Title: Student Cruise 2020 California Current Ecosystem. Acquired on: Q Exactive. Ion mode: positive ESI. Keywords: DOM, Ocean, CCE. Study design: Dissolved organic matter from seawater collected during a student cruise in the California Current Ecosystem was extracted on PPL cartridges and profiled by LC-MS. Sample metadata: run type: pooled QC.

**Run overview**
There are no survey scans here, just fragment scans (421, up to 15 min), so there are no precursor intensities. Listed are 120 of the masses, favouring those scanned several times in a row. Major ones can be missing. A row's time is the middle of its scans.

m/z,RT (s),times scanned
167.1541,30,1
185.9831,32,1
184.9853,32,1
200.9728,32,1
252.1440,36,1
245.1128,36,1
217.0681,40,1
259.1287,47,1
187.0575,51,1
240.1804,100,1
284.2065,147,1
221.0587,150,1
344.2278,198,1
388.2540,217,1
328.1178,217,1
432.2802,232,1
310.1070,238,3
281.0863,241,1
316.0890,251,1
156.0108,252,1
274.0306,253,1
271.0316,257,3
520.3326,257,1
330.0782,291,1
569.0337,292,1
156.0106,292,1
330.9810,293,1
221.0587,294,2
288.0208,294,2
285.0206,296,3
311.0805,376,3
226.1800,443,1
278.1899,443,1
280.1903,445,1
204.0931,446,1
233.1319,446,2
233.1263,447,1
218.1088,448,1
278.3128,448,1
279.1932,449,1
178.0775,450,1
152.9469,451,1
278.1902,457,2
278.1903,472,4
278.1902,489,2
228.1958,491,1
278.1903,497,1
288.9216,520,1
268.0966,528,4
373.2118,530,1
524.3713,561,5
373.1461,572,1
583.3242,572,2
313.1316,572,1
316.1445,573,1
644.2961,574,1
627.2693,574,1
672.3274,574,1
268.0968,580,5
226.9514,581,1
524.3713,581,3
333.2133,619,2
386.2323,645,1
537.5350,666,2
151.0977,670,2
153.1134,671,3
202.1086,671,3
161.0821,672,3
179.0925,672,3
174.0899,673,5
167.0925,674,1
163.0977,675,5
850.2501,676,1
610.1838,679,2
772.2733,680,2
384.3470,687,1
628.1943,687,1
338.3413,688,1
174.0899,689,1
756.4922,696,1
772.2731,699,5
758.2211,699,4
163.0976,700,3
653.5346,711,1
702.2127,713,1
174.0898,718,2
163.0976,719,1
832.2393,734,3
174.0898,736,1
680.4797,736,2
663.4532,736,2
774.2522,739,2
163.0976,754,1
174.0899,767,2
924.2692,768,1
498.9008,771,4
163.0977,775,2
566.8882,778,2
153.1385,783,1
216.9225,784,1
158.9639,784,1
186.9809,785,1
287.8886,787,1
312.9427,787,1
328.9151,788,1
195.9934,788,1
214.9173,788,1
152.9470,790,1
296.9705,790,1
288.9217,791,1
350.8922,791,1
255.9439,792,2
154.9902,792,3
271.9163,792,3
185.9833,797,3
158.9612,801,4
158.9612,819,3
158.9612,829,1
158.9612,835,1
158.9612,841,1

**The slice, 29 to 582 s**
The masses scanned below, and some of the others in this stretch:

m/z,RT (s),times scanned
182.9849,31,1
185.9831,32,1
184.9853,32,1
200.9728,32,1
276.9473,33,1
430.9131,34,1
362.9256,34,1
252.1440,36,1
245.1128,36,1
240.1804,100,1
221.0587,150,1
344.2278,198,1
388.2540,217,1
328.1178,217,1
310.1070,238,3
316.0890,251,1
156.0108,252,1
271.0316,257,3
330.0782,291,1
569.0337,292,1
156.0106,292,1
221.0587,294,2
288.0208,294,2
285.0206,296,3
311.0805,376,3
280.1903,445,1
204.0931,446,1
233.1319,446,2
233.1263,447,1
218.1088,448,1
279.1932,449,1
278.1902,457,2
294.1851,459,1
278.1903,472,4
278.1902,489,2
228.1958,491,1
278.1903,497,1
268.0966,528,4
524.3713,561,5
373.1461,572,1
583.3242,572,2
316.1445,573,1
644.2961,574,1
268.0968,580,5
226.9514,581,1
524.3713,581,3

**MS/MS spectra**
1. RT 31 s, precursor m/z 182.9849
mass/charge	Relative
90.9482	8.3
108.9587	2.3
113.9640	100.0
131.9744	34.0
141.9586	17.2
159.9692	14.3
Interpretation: Likely inorganic or metal-containing ion.

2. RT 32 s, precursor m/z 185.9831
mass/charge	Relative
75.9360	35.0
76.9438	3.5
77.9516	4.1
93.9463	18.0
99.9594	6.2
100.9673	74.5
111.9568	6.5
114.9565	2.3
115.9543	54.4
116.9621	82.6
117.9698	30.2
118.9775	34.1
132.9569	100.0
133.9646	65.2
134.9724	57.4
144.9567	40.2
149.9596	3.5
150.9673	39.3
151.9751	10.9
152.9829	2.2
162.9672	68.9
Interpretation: Likely inorganic or metal-containing ion.

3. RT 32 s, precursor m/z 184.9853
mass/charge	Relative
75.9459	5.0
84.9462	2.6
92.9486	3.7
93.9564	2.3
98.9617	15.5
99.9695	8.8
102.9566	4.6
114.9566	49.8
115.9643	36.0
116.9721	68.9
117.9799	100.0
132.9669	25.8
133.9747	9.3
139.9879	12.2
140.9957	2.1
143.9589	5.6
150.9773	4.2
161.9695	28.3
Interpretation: Likely inorganic or metal-containing ion.

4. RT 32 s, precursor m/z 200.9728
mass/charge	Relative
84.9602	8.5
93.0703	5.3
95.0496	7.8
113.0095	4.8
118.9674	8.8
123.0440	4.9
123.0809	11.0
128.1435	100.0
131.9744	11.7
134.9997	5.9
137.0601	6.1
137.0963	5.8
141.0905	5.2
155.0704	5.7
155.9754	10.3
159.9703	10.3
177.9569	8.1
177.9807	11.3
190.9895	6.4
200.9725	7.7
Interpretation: Probably not a sample metabolite as such: calcium adduct ion, CaC8H3NO3+. This scan alone may not settle the call.

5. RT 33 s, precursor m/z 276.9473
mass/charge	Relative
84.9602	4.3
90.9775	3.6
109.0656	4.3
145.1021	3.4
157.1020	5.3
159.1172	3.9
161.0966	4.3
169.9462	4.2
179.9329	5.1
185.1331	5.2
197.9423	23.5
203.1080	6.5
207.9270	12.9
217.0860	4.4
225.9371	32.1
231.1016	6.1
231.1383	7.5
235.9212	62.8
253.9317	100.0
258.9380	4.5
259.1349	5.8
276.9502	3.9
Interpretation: Likely inorganic or metal-containing ion.

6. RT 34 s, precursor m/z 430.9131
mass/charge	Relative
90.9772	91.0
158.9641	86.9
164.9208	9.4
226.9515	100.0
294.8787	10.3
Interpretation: Likely salt cluster ion.

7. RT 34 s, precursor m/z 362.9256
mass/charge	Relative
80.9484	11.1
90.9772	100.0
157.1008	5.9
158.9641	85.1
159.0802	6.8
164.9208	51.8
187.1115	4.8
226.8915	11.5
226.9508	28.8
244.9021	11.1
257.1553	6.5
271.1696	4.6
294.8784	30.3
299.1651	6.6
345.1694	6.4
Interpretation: Likely salt cluster ion.

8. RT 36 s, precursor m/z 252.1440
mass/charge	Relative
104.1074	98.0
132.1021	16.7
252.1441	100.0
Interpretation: C10H22NO6+; most likely C10H22NO6 as [M]+. No structure assigned.
Chance of each structure for C10H22NO6 [M]+: C[N+](C)(C)CCOC(=O)C(O)C(O)C(O)CO (in silico) (0.20); something else (0.80)
Peak formulas, by exact mass: 252.1441 C10H22NO6+ precursor; 132.1021 C6H14NO2+; 104.1074 C5H14NO+

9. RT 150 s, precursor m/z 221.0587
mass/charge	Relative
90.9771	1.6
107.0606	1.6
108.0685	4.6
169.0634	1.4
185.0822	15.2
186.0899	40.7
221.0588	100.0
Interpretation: C10H10ClN4+; most likely C10H9ClN4 as [M+H]+. No structure assigned.
Chance of each structure for C10H9ClN4 [M+H]+: 4-N-(6-chloropyridazin-3-yl)benzene-1,4-diamine, Nc1ccc(Nc2ccc(Cl)nn2)cc1 (0.15); 4-N-(5-chloropyrimidin-2-yl)benzene-1,4-diamine, Nc1ccc(Nc2ncc(Cl)cn2)cc1 (0.04); Nc1ccc(Nc2nccc(Cl)n2)cc1 (in silico) (0.03); something else (0.78)
Peak formulas, by exact mass: 221.0588 C10H10ClN4+ precursor; 186.0899 C10H10N4+•; 185.0822 C10H9N4+ (HCl lost); 108.0685 C6H8N2+•

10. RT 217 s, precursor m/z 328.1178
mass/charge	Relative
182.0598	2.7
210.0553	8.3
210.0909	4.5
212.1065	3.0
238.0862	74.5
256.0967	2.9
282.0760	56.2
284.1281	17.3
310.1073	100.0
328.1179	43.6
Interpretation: C18H18NO5+; most likely C18H17NO5 as [M+H]+. No structure assigned.
Peak formulas, by exact mass: 328.1179 C18H18NO5+ precursor; 310.1073 C18H16NO4+ (H2O lost); 284.1281 C17H18NO3+ (CO2 lost); 282.0760 C16H12NO4+ (C2H6O lost); 238.0862 C15H12NO2+ (C3H6O3 lost); 210.0553 C13H8NO2+

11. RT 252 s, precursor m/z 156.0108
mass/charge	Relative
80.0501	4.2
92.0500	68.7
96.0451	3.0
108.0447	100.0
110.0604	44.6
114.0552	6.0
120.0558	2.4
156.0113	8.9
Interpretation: C6H7NO3S, seen as [M+H-H2O]+; assigned to Sulfanilic acid, Nc1ccc(S(=O)(=O)O)cc1. Class: Benzene and substituted derivatives.
Chance of each structure for C6H7NO3S [M+H-H2O]+: Sulfanilic acid, Nc1ccc(S(=O)(=O)O)cc1 (0.96); something else (0.04)
Peak formulas, by exact mass: 156.0113 C6H6NO2S+ precursor; 108.0447 C6H6NO+ (OS lost); 92.0500 C6H6N+ from *c1ccc(N)cc1; 80.0501 C5H6N+ (CO2S lost)

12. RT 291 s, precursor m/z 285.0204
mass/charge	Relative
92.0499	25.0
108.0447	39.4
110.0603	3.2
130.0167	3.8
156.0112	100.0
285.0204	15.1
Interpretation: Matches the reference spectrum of Sulfachloropyridazine. Formula C10H9ClN4O2S, ion [M+H]+, structure Nc1ccc(S(=O)(=O)Nc2ccc(Cl)nn2)cc1. (Benzenoids > Benzene and substituted derivatives).
Peak formulas, by exact mass: 285.0204 C10H10ClN4O2S+ precursor; 156.0112 C6H6NO2S+ from *S(=O)(=O)c1ccc(N)cc1; 130.0167 C4H5ClN3+ from *Nc1ccc(Cl)nn1; 110.0603 C6H8NO+; 108.0447 C6H6NO+; 92.0499 C6H6N+ from *c1ccc(N)cc1

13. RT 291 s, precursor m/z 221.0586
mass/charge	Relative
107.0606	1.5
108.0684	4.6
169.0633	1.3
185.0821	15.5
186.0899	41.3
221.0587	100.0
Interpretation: C10H10ClN4+; most likely C10H9ClN4 as [M+H]+. No structure assigned.
Chance of each structure for C10H9ClN4 [M+H]+: 4-N-(6-chloropyridazin-3-yl)benzene-1,4-diamine, Nc1ccc(Nc2ccc(Cl)nn2)cc1 (0.15); 4-N-(5-chloropyrimidin-2-yl)benzene-1,4-diamine, Nc1ccc(Nc2ncc(Cl)cn2)cc1 (0.04); Nc1ccc(Nc2nccc(Cl)n2)cc1 (in silico) (0.03); something else (0.78)
Peak formulas, by exact mass: 221.0587 C10H10ClN4+ precursor; 186.0899 C10H10N4+•; 185.0821 C10H9N4+ (HCl lost); 108.0684 C6H8N2+•

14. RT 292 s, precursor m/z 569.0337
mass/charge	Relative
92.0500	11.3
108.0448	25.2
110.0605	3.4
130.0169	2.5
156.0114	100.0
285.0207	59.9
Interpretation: Elutes with scan 12, and together they fit one molecule, C10H9ClN4O2S, as [M+H]+ there and [2M+H]+ here. The ion is then C20H19Cl2N8O4S2+.
Peak formulas, by exact mass: 108.0448 C6H6NO+; 92.0500 C6H6N+

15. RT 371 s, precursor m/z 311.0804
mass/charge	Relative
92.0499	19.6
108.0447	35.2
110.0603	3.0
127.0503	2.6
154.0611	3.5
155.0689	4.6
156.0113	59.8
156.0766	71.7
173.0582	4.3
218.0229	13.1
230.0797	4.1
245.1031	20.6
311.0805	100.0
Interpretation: [M+H]+, C12H14N4O4S, COc1cc(NS(=O)(=O)c2ccc(N)cc2)nc(OC)n1, Sulfadimethoxine [level 2]. (Benzenoids / Benzene and substituted derivatives).
Peak formulas, by exact mass: 311.0805 C12H15N4O4S+ precursor; 245.1031 C12H13N4O2+ (H2O2S lost); 218.0229 C6H8N3O4S+ from *S(=O)(=O)Nc1cc(OC)nc(OC)n1; 156.0766 C6H10N3O2+ from *Nc1cc(OC)nc(OC)n1; 156.0113 C6H6NO2S+ from *S(=O)(=O)c1ccc(N)cc1; 154.0611 C6H8N3O2+ from *Nc1cc(OC)nc(OC)n1; 127.0503 C5H7N2O2+; 110.0603 C6H8NO+; 108.0447 C6H6NO+; 92.0499 C6H6N+ from *c1ccc(N)cc1

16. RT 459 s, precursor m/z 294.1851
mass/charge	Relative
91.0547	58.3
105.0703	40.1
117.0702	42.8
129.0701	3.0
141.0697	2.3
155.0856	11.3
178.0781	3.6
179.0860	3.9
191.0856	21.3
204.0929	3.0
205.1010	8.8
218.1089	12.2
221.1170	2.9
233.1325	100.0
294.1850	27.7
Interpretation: Ion formula C20H24NO+; adduct and structure open. Class: Dibenzocycloheptenes.
Peak formulas, by exact mass: 294.1850 C20H24NO+ precursor; 233.1325 C18H17+ (C2H7NO lost); 218.1089 C17H14+•; 205.1010 C16H13+ (C4H11NO lost); 191.0856 C15H11+; 155.0856 C12H11+; 117.0702 C9H9+; 105.0703 C8H9+; 91.0547 C7H7+

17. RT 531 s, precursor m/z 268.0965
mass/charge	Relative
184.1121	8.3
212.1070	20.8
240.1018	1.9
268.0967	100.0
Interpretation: Ion formula C16H14NO3+; adduct and structure open. Class: Coumarins and derivatives.
Peak formulas, by exact mass: 268.0967 C16H14NO3+ precursor; 240.1018 C15H14NO2+ (CO lost); 212.1070 C14H14NO+ (C2O2 lost); 184.1121 C13H14N+ (C3O3 lost)

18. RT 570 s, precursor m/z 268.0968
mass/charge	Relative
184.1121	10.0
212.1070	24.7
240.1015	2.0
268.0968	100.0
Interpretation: Ion formula C16H14NO3+; adduct and structure open. Class: Coumarins and derivatives.
Peak formulas, by exact mass: 268.0968 C16H14NO3+ precursor; 212.1070 C14H14NO+ (C2O2 lost); 184.1121 C13H14N+ (C3O3 lost)

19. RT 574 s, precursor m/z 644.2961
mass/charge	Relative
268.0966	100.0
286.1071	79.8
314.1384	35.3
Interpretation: Ion formula C36H42N3O8+; adduct and structure open. This ion alone may not settle the call.
Peak formulas, by exact mass: 286.1071 C16H16NO4+; 268.0966 C16H14NO3+

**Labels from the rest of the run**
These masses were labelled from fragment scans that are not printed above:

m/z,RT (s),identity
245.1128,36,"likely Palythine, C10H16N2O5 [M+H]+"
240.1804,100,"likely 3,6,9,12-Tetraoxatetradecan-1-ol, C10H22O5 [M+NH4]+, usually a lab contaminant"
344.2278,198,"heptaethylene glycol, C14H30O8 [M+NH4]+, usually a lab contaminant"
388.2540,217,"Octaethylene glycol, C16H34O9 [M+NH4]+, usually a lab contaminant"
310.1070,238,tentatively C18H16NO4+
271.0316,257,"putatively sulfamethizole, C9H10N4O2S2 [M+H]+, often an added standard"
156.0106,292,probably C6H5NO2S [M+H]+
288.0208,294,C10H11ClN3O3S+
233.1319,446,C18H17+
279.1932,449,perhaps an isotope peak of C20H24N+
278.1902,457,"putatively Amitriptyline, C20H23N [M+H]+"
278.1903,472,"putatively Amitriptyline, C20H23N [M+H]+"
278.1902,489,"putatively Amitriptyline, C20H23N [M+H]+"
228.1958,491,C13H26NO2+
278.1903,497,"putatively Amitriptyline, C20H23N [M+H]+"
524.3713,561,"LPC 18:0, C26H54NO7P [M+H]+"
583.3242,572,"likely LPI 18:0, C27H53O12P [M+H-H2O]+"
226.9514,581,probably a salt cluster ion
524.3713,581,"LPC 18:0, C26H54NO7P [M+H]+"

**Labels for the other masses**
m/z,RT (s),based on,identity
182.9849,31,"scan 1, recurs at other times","probably an inorganic or metal-containing ion (perhaps background, or a peak's tail)"
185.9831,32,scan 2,probably an inorganic or metal-containing ion
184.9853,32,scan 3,probably an inorganic or metal-containing ion
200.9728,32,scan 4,probably a calcium adduct ion
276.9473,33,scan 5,probably an inorganic or metal-containing ion
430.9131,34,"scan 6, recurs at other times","probably a salt cluster ion (perhaps background, or a peak's tail)"
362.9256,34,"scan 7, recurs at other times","probably a salt cluster ion (perhaps background, or a peak's tail)"
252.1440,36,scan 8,probably C10H22NO6 [M]+
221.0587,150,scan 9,probably C10H9ClN4 [M+H]+
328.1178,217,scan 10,probably C18H17NO5 [M+H]+
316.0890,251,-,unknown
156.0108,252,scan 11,"Sulfanilic acid, C6H7NO3S [M+H-H2O]+, usually a lab contaminant"
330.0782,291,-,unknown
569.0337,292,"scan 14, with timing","probably [2M+H]+ of the molecule that gives 285.0206 (putatively Sulfachloropyridazine), often an added standard"
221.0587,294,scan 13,probably C10H9ClN4 [M+H]+
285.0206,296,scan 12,"putatively Sulfachloropyridazine, C10H9ClN4O2S [M+H]+, often an added standard"
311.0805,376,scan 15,"putatively Sulfadimethoxine, C12H14N4O4S [M+H]+, often an added standard"
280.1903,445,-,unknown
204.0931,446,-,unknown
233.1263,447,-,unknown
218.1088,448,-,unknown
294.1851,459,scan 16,C20H24NO+
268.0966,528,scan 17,C16H14NO3+
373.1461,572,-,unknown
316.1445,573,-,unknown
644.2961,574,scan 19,probably C36H42N3O8+
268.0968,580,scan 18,C16H14NO3+

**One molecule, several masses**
- At 296 s, 2 masses probably come from one molecule, putatively Sulfachloropyridazine (C10H9ClN4O2S), often an added standard: 285.0206 [M+H]+ and 569.0337 [2M+H]+.